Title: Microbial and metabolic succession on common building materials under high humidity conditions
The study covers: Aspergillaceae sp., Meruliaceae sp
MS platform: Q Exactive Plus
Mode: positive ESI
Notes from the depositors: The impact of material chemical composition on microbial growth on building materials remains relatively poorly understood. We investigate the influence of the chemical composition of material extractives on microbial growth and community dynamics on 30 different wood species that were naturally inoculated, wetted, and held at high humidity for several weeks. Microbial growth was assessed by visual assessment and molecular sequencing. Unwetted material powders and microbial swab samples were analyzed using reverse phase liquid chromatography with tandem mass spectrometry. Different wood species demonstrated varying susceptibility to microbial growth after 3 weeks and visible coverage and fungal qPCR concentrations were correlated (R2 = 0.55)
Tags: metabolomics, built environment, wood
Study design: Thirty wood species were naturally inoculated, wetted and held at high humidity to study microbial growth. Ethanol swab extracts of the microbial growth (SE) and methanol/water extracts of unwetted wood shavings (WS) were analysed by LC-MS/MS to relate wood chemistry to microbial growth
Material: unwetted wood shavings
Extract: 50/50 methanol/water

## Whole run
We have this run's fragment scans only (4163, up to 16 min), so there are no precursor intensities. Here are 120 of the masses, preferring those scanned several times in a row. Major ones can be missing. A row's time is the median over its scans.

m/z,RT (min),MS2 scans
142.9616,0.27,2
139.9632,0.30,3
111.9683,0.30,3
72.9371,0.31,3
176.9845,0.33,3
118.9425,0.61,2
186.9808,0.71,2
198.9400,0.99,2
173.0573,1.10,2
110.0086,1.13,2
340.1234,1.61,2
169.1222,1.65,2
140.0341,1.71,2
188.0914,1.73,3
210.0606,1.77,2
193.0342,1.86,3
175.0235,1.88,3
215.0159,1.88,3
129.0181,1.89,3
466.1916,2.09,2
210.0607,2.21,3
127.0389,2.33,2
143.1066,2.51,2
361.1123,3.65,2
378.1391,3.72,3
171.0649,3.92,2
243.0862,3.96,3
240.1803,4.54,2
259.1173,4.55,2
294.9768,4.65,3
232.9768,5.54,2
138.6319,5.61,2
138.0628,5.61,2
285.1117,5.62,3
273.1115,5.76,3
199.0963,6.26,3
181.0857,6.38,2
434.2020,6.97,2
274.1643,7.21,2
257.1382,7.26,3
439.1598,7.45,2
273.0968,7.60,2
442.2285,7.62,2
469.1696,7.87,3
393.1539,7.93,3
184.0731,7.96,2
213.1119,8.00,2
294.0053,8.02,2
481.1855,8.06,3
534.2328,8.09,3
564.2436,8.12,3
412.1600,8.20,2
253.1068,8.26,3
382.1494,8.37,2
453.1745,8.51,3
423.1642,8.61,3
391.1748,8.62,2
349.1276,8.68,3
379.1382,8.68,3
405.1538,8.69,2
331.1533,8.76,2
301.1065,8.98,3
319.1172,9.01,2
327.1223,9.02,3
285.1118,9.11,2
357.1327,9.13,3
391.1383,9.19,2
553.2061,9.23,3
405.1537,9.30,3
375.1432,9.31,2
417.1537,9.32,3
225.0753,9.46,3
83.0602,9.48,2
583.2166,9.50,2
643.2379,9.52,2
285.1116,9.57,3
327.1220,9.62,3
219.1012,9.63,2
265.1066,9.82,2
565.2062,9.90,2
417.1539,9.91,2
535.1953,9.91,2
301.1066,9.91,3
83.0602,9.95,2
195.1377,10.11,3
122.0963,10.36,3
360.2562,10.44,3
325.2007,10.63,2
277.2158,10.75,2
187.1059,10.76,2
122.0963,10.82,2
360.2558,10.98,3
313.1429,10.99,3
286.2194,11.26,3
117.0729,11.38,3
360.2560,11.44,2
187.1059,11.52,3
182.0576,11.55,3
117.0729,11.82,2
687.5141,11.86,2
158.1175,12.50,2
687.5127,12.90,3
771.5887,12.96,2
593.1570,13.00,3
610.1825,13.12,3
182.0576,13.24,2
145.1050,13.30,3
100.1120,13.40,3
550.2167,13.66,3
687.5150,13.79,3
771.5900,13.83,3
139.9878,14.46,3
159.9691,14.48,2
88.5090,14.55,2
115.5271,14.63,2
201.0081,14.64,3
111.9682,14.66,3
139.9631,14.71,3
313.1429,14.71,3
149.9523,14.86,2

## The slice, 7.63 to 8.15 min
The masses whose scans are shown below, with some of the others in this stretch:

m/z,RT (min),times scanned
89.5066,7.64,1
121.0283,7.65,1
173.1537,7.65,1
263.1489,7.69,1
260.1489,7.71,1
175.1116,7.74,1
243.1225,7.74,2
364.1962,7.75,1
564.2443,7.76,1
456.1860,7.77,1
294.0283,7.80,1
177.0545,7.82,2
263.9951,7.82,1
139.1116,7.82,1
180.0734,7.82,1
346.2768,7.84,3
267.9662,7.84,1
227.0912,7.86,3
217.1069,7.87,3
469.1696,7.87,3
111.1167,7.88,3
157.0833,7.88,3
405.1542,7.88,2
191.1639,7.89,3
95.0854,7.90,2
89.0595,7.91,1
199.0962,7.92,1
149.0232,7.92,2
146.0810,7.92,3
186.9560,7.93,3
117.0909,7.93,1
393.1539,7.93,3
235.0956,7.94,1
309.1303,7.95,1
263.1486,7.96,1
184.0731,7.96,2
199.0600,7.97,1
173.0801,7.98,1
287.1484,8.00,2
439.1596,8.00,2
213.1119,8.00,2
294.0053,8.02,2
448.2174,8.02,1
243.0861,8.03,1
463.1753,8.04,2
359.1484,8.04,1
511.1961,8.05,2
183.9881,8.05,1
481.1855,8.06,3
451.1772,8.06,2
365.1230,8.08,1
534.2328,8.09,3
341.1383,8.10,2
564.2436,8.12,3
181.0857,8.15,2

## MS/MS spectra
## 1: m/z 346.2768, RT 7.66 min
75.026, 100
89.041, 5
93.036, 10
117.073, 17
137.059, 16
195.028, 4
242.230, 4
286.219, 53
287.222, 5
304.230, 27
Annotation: Candidate ion formulas, none certain: C19H40NO2S+ 0.25. Precursor loses C3H6 to 304.230.

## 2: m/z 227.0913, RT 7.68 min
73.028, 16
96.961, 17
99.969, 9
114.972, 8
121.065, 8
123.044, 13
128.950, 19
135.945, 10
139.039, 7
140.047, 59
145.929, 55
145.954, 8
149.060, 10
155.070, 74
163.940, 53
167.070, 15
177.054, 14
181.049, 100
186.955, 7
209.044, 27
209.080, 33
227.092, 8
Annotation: Likely formula C11H14O5 ([M+H]+, ion C11H15O5+).
Structure candidates for C11H14O5 [M+H]+, most likely first:
- COc1cc(C(=O)CCO)cc(OC)c1O: 38%
- 3-hydroxy-1-(3-hydroxy-4,5-dimethoxyphenyl)propan-1-one, COc1cc(C(=O)CCO)cc(O)c1OC: 5%
- 3,5-dimethoxy-4-ethoxybenzoic acid, CCOc1c(OC)cc(C(=O)O)cc1OC: 4%
- not listed: 53%
Peak formulas, by exact mass:
- m/z 227.092 C11H15O5+ precursor
- m/z 209.080 C11H13O4+
- m/z 181.049 C9H9O4+
- m/z 177.054 C10H9O3+
- m/z 167.070 C9H11O3+
- m/z 155.070 C8H11O3+
- m/z 149.060 C9H9O2+
- m/z 140.047 C7H8O3+•
- m/z 139.039 C7H7O3+
- m/z 123.044 C7H7O2+
- m/z 121.065 C8H9O+
- m/z 73.028 C3H5O2+

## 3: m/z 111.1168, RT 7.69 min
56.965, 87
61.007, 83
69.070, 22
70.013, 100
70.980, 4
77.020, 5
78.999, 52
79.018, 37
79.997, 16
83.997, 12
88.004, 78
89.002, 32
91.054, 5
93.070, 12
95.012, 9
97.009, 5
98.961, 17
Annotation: Ion formula probably C8H15+. The call may need more than this one scan. Much of the strong signal is not assigned to this ion.

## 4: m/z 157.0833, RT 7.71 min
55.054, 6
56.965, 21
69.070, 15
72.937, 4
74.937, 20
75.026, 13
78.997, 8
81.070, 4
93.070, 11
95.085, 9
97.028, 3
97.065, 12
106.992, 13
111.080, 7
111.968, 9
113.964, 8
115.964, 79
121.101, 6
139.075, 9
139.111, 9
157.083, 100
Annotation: Composition C6H14NaO3+; not identified further. This ion alone may not settle the call. Much of the strong signal is not assigned to this ion.

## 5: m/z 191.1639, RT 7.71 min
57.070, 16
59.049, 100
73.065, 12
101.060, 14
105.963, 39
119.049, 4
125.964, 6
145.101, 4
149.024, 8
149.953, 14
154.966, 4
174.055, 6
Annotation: Likely formula C10H22O3 ([M+H]+, ion C10H23O3+). Class: Organooxygen compounds.
Structure candidates for C10H22O3 [M+H]+, most likely first:
- 1-(1-butoxypropan-2-yloxy)propan-2-ol, CCCCOCC(C)OCC(C)O: 18%
- 2-(2-butoxypropoxy)propan-1-ol, CCCCOC(C)COC(C)CO: 5%
- not listed: 77%
Peak formulas, by exact mass:
- m/z 101.060 C5H9O2+
- m/z 73.065 C4H9O+
- m/z 59.049 C3H7O+
- m/z 57.070 C4H9+

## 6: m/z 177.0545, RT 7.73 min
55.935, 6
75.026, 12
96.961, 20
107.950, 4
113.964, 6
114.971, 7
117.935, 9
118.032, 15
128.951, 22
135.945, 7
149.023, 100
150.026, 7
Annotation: Ion formula probably C10H9O3+. May be an in-source fragment.
Peak formulas, by exact mass:
- m/z 149.023 C8H5O3+

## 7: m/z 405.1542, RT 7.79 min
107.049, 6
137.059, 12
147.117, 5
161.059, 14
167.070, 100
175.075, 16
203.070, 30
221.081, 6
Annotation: Composition C21H25O8+; not identified further.
Peak formulas, by exact mass:
- m/z 221.081 C12H13O4+
- m/z 203.070 C12H11O3+
- m/z 175.075 C11H11O2+
- m/z 167.070 C9H11O3+
- m/z 161.059 C10H9O2+
- m/z 147.117 C11H15+
- m/z 137.059 C8H9O2+
- m/z 107.049 C7H7O+

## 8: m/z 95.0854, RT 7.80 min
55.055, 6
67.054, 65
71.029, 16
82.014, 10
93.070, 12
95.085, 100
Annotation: Ion formula probably C7H11+.
Peak formulas, by exact mass:
- m/z 95.085 C7H11+ precursor
- m/z 67.054 C5H7+
- m/z 55.055 C4H7+

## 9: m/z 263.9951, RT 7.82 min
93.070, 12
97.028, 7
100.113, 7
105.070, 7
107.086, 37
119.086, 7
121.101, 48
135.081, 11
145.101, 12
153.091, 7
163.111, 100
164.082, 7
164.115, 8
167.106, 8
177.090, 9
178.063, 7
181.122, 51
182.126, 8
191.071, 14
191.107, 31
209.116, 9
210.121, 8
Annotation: No confident match or formula.

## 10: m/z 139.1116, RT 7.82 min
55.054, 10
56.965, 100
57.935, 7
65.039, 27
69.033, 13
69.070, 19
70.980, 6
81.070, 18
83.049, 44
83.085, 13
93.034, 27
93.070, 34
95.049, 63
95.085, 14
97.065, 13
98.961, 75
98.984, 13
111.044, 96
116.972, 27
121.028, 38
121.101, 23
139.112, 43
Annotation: Composition C9H15O+; not identified further.

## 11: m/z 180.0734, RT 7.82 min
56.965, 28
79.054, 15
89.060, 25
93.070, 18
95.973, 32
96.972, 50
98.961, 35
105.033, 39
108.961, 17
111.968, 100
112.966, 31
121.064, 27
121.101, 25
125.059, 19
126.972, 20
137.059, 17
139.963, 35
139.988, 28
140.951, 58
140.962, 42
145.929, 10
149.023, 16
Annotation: Low-mass fragments fit 89.060 C4H9O2+. Often a marker: 89.060 (polyethylene glycol unit); isomers are possible.

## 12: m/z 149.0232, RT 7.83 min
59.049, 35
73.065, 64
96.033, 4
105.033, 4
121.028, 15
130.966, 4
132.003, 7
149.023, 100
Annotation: Ion formula probably C8H5O3+. May be an in-source fragment.

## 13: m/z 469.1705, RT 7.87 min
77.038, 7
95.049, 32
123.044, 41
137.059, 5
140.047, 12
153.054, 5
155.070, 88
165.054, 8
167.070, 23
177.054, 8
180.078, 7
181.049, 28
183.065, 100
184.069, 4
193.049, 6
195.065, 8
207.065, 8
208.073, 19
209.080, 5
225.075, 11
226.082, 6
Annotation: Composition C22H29O11+; not identified further.
Peak formulas, by exact mass:
- m/z 225.075 C11H13O5+
- m/z 209.080 C11H13O4+
- m/z 208.073 C11H12O4+•
- m/z 207.065 C11H11O4+
- m/z 195.065 C10H11O4+
- m/z 193.049 C10H9O4+
- m/z 183.065 C9H11O4+
- m/z 181.049 C9H9O4+
- m/z 177.054 C10H9O3+
- m/z 167.070 C9H11O3+
- m/z 165.054 C9H9O3+
- m/z 155.070 C8H11O3+
- m/z 153.054 C8H9O3+
- m/z 140.047 C7H8O3+•
- m/z 137.059 C8H9O2+
- m/z 123.044 C7H7O2+
- m/z 95.049 C6H7O+
- m/z 77.038 C6H5+

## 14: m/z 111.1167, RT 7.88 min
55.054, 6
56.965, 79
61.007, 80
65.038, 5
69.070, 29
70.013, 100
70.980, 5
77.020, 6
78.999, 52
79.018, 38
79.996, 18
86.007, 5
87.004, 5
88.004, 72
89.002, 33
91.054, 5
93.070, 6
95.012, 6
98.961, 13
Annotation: Ion formula probably C8H15+. May be an in-source fragment. Much of the strong signal is not assigned to this ion.

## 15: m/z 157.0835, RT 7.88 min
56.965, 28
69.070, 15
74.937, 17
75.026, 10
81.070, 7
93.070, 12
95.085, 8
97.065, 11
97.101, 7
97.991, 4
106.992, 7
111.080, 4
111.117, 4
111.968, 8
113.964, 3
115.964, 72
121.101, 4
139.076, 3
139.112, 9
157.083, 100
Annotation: Composition C6H14NaO3+; not identified further. This ion alone may not settle the call. Much of the strong signal is not assigned to this ion.

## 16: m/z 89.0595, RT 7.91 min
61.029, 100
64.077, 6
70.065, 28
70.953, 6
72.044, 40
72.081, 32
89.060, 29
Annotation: Precursor loses C2H4 to 61.029. Low-mass fragments fit 61.029 C2H5O2+.

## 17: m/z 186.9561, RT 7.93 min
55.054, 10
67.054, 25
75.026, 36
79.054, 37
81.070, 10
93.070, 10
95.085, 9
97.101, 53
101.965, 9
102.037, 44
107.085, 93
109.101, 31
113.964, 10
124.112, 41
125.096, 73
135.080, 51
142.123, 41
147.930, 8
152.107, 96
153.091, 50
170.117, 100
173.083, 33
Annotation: Probably not a sample metabolite as such: iron adduct ion, FeC4H5NO4+. A better scan would help confirm this.

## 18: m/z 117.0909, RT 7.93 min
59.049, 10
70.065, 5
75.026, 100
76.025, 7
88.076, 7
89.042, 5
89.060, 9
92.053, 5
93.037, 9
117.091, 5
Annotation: Composition C6H13O2+; not identified further. A better scan would help confirm this. Much of the strong signal is not assigned to this ion.

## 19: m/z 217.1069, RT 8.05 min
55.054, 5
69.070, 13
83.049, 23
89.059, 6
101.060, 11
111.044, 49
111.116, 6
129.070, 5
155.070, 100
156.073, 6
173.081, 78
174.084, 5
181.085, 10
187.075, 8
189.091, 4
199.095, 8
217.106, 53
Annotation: Composition C10H17O5+; not identified further.
Peak formulas, by exact mass:
- m/z 217.106 C10H17O5+ precursor
- m/z 199.095 C10H15O4+
- m/z 181.085 C10H13O3+
- m/z 173.081 C8H13O4+
- m/z 155.070 C8H11O3+
- m/z 111.116 C8H15+
- m/z 111.044 C6H7O2+
- m/z 101.060 C5H9O2+
- m/z 89.059 C4H9O2+
- m/z 83.049 C5H7O+
- m/z 69.070 C5H9+
- m/z 55.054 C4H7+

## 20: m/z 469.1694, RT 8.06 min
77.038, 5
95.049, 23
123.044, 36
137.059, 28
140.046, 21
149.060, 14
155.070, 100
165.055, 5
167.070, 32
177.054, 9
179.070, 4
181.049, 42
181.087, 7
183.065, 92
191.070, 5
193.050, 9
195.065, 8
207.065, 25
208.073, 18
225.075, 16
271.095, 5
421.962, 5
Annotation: Likely formula C22H28O11 ([M+H]+, ion C22H29O11+).
Structure candidates for C22H28O11 [M+H]+, most likely first:
- COc1cc(C(=O)C(CO)Oc2c(OC)cc(C(O)C(O)CO)cc2OC)cc(OC)c1O (in silico): 13%
- not listed: 87%
Peak formulas, by exact mass:
- m/z 271.095 C16H15O4+
- m/z 225.075 C11H13O5+
- m/z 208.073 C11H12O4+•
- m/z 207.065 C11H11O4+
- m/z 195.065 C10H11O4+
- m/z 193.050 C10H9O4+
- m/z 191.070 C11H11O3+
- m/z 183.065 C9H11O4+
- m/z 181.087 C10H13O3+
- m/z 181.049 C9H9O4+
- m/z 179.070 C10H11O3+
- m/z 177.054 C10H9O3+
- m/z 167.070 C9H11O3+
- m/z 165.055 C9H9O3+
- m/z 155.070 C8H11O3+
- m/z 149.060 C9H9O2+
- m/z 140.046 C7H8O3+•
- m/z 137.059 C8H9O2+
- m/z 123.044 C7H7O2+
- m/z 95.049 C6H7O+
- m/z 77.038 C6H5+

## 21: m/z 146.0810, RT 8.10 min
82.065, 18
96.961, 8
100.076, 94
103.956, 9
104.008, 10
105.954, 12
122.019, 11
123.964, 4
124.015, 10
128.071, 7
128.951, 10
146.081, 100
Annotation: Likely formula C6H11NO3 ([M+H]+, ion C6H12NO3+). Class: Carboxylic acids and derivatives.
Structure candidates for C6H11NO3 [M+H]+, most likely first:
- CN1CC(O)CC1C(=O)O: 6%
- O=C(O)C1CCC(O)CN1: 6%
- O=C(O)C1CC(O)CCN1: 3%
- not listed: 85%
Peak formulas, by exact mass:
- m/z 146.081 C6H12NO3+ precursor
- m/z 128.071 C6H10NO2+
- m/z 100.076 C5H10NO+
- m/z 82.065 C5H8N+

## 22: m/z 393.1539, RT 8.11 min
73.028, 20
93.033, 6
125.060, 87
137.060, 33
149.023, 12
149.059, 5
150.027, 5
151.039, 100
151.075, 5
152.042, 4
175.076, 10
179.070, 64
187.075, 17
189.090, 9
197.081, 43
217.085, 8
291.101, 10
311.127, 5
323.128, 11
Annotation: Composition C20H25O8+; not identified further. Class: Organooxygen compounds.
Peak formulas, by exact mass:
- m/z 311.127 C19H19O4+
- m/z 291.101 C19H15O3+
- m/z 217.085 C13H13O3+
- m/z 197.081 C10H13O4+
- m/z 189.090 C12H13O2+
- m/z 187.075 C12H11O2+
- m/z 179.070 C10H11O3+
- m/z 175.076 C11H11O2+
- m/z 151.075 C9H11O2+
- m/z 151.039 C8H7O3+
- m/z 149.059 C9H9O2+
- m/z 149.023 C8H5O3+
- m/z 137.060 C8H9O2+
- m/z 125.060 C7H9O2+
- m/z 93.033 C6H5O+
- m/z 73.028 C3H5O2+

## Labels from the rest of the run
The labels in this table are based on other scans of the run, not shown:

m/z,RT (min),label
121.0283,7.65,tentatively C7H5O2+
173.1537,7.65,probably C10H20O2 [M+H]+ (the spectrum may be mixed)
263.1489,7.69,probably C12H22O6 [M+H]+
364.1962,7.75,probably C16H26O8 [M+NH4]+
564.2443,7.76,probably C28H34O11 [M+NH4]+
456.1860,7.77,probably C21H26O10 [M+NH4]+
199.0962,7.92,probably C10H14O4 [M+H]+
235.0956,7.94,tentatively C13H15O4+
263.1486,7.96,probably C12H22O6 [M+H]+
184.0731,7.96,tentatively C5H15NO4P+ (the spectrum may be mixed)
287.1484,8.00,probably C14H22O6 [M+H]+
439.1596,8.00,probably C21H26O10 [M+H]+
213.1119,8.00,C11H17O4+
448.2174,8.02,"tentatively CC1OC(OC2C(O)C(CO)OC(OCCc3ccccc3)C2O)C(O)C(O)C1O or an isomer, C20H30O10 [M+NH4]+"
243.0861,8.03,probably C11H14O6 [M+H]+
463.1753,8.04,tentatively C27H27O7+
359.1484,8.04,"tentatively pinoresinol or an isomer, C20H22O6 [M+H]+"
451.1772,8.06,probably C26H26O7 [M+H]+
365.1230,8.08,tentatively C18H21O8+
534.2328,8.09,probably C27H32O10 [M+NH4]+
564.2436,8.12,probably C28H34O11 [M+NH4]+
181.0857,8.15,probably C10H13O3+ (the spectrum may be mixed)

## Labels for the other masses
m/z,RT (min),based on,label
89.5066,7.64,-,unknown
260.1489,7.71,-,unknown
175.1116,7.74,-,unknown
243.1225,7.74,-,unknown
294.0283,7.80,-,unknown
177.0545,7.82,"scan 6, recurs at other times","tentatively C10H9O3+ (perhaps background, or a peak's tail)"
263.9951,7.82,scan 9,unknown
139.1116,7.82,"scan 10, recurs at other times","probably C9H15O+ (perhaps background, or a peak's tail)"
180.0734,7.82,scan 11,unknown
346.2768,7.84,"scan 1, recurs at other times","unknown (perhaps background, or a peak's tail)"
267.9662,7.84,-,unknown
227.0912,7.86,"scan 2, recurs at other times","probably C11H14O5 [M+H]+ (perhaps background, or a peak's tail)"
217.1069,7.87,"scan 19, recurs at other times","C10H17O5+ (perhaps background, or a peak's tail)"
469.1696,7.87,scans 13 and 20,probably C22H28O11 [M+H]+
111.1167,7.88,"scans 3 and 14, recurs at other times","tentatively C8H15+ (the spectrum may be mixed) (perhaps background, or a peak's tail)"
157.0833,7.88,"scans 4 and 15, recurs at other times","probably C6H14NaO3+ (the spectrum may be mixed) (perhaps background, or a peak's tail)"
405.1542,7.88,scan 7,C21H25O8+
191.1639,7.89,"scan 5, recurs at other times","probably C10H22O3 [M+H]+ (perhaps background, or a peak's tail)"
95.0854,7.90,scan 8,tentatively C7H11+
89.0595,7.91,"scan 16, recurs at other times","unknown (perhaps background, or a peak's tail)"
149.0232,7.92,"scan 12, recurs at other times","tentatively C8H5O3+ (perhaps background, or a peak's tail)"
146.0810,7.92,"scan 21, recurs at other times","probably C6H11NO3 [M+H]+ (perhaps background, or a peak's tail)"
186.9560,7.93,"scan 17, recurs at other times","probably an iron adduct ion (perhaps background, or a peak's tail)"
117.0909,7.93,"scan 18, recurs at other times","probably C6H13O2+ (the spectrum may be mixed) (perhaps background, or a peak's tail)"
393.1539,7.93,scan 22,C20H25O8+
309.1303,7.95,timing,probably [M+Na]+ of the molecule that gives 287.1484 (C14H22O6)
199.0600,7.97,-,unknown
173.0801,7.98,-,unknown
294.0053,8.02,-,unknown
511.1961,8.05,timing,probably [M+H-2H2O]+ of the molecule that gives 564.2436 (C28H34O11)
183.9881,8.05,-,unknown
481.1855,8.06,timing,probably [M+H-2H2O]+ of the molecule that gives 534.2328 (C27H32O10)
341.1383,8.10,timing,probably [M+H-H2O]+ of the molecule that gives 359.1484 (tentatively pinoresinol or an isomer)

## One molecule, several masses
- At 8.00 min, 2 masses probably come from one molecule, C14H22O6: 287.1484 [M+H]+ and 309.1303 [M+Na]+.
- At 8.04 min, 2 masses probably come from one molecule, tentatively pinoresinol or an isomer (C20H22O6): 359.1484 [M+H]+ and 341.1383 [M+H-H2O]+.
- At 8.09 min, 2 masses probably come from one molecule, C27H32O10: 534.2328 [M+NH4]+ and 481.1855 [M+H-2H2O]+.
- At 8.12 min, 2 masses probably come from one molecule, C28H34O11: 564.2436 [M+NH4]+ and 511.1961 [M+H-2H2O]+.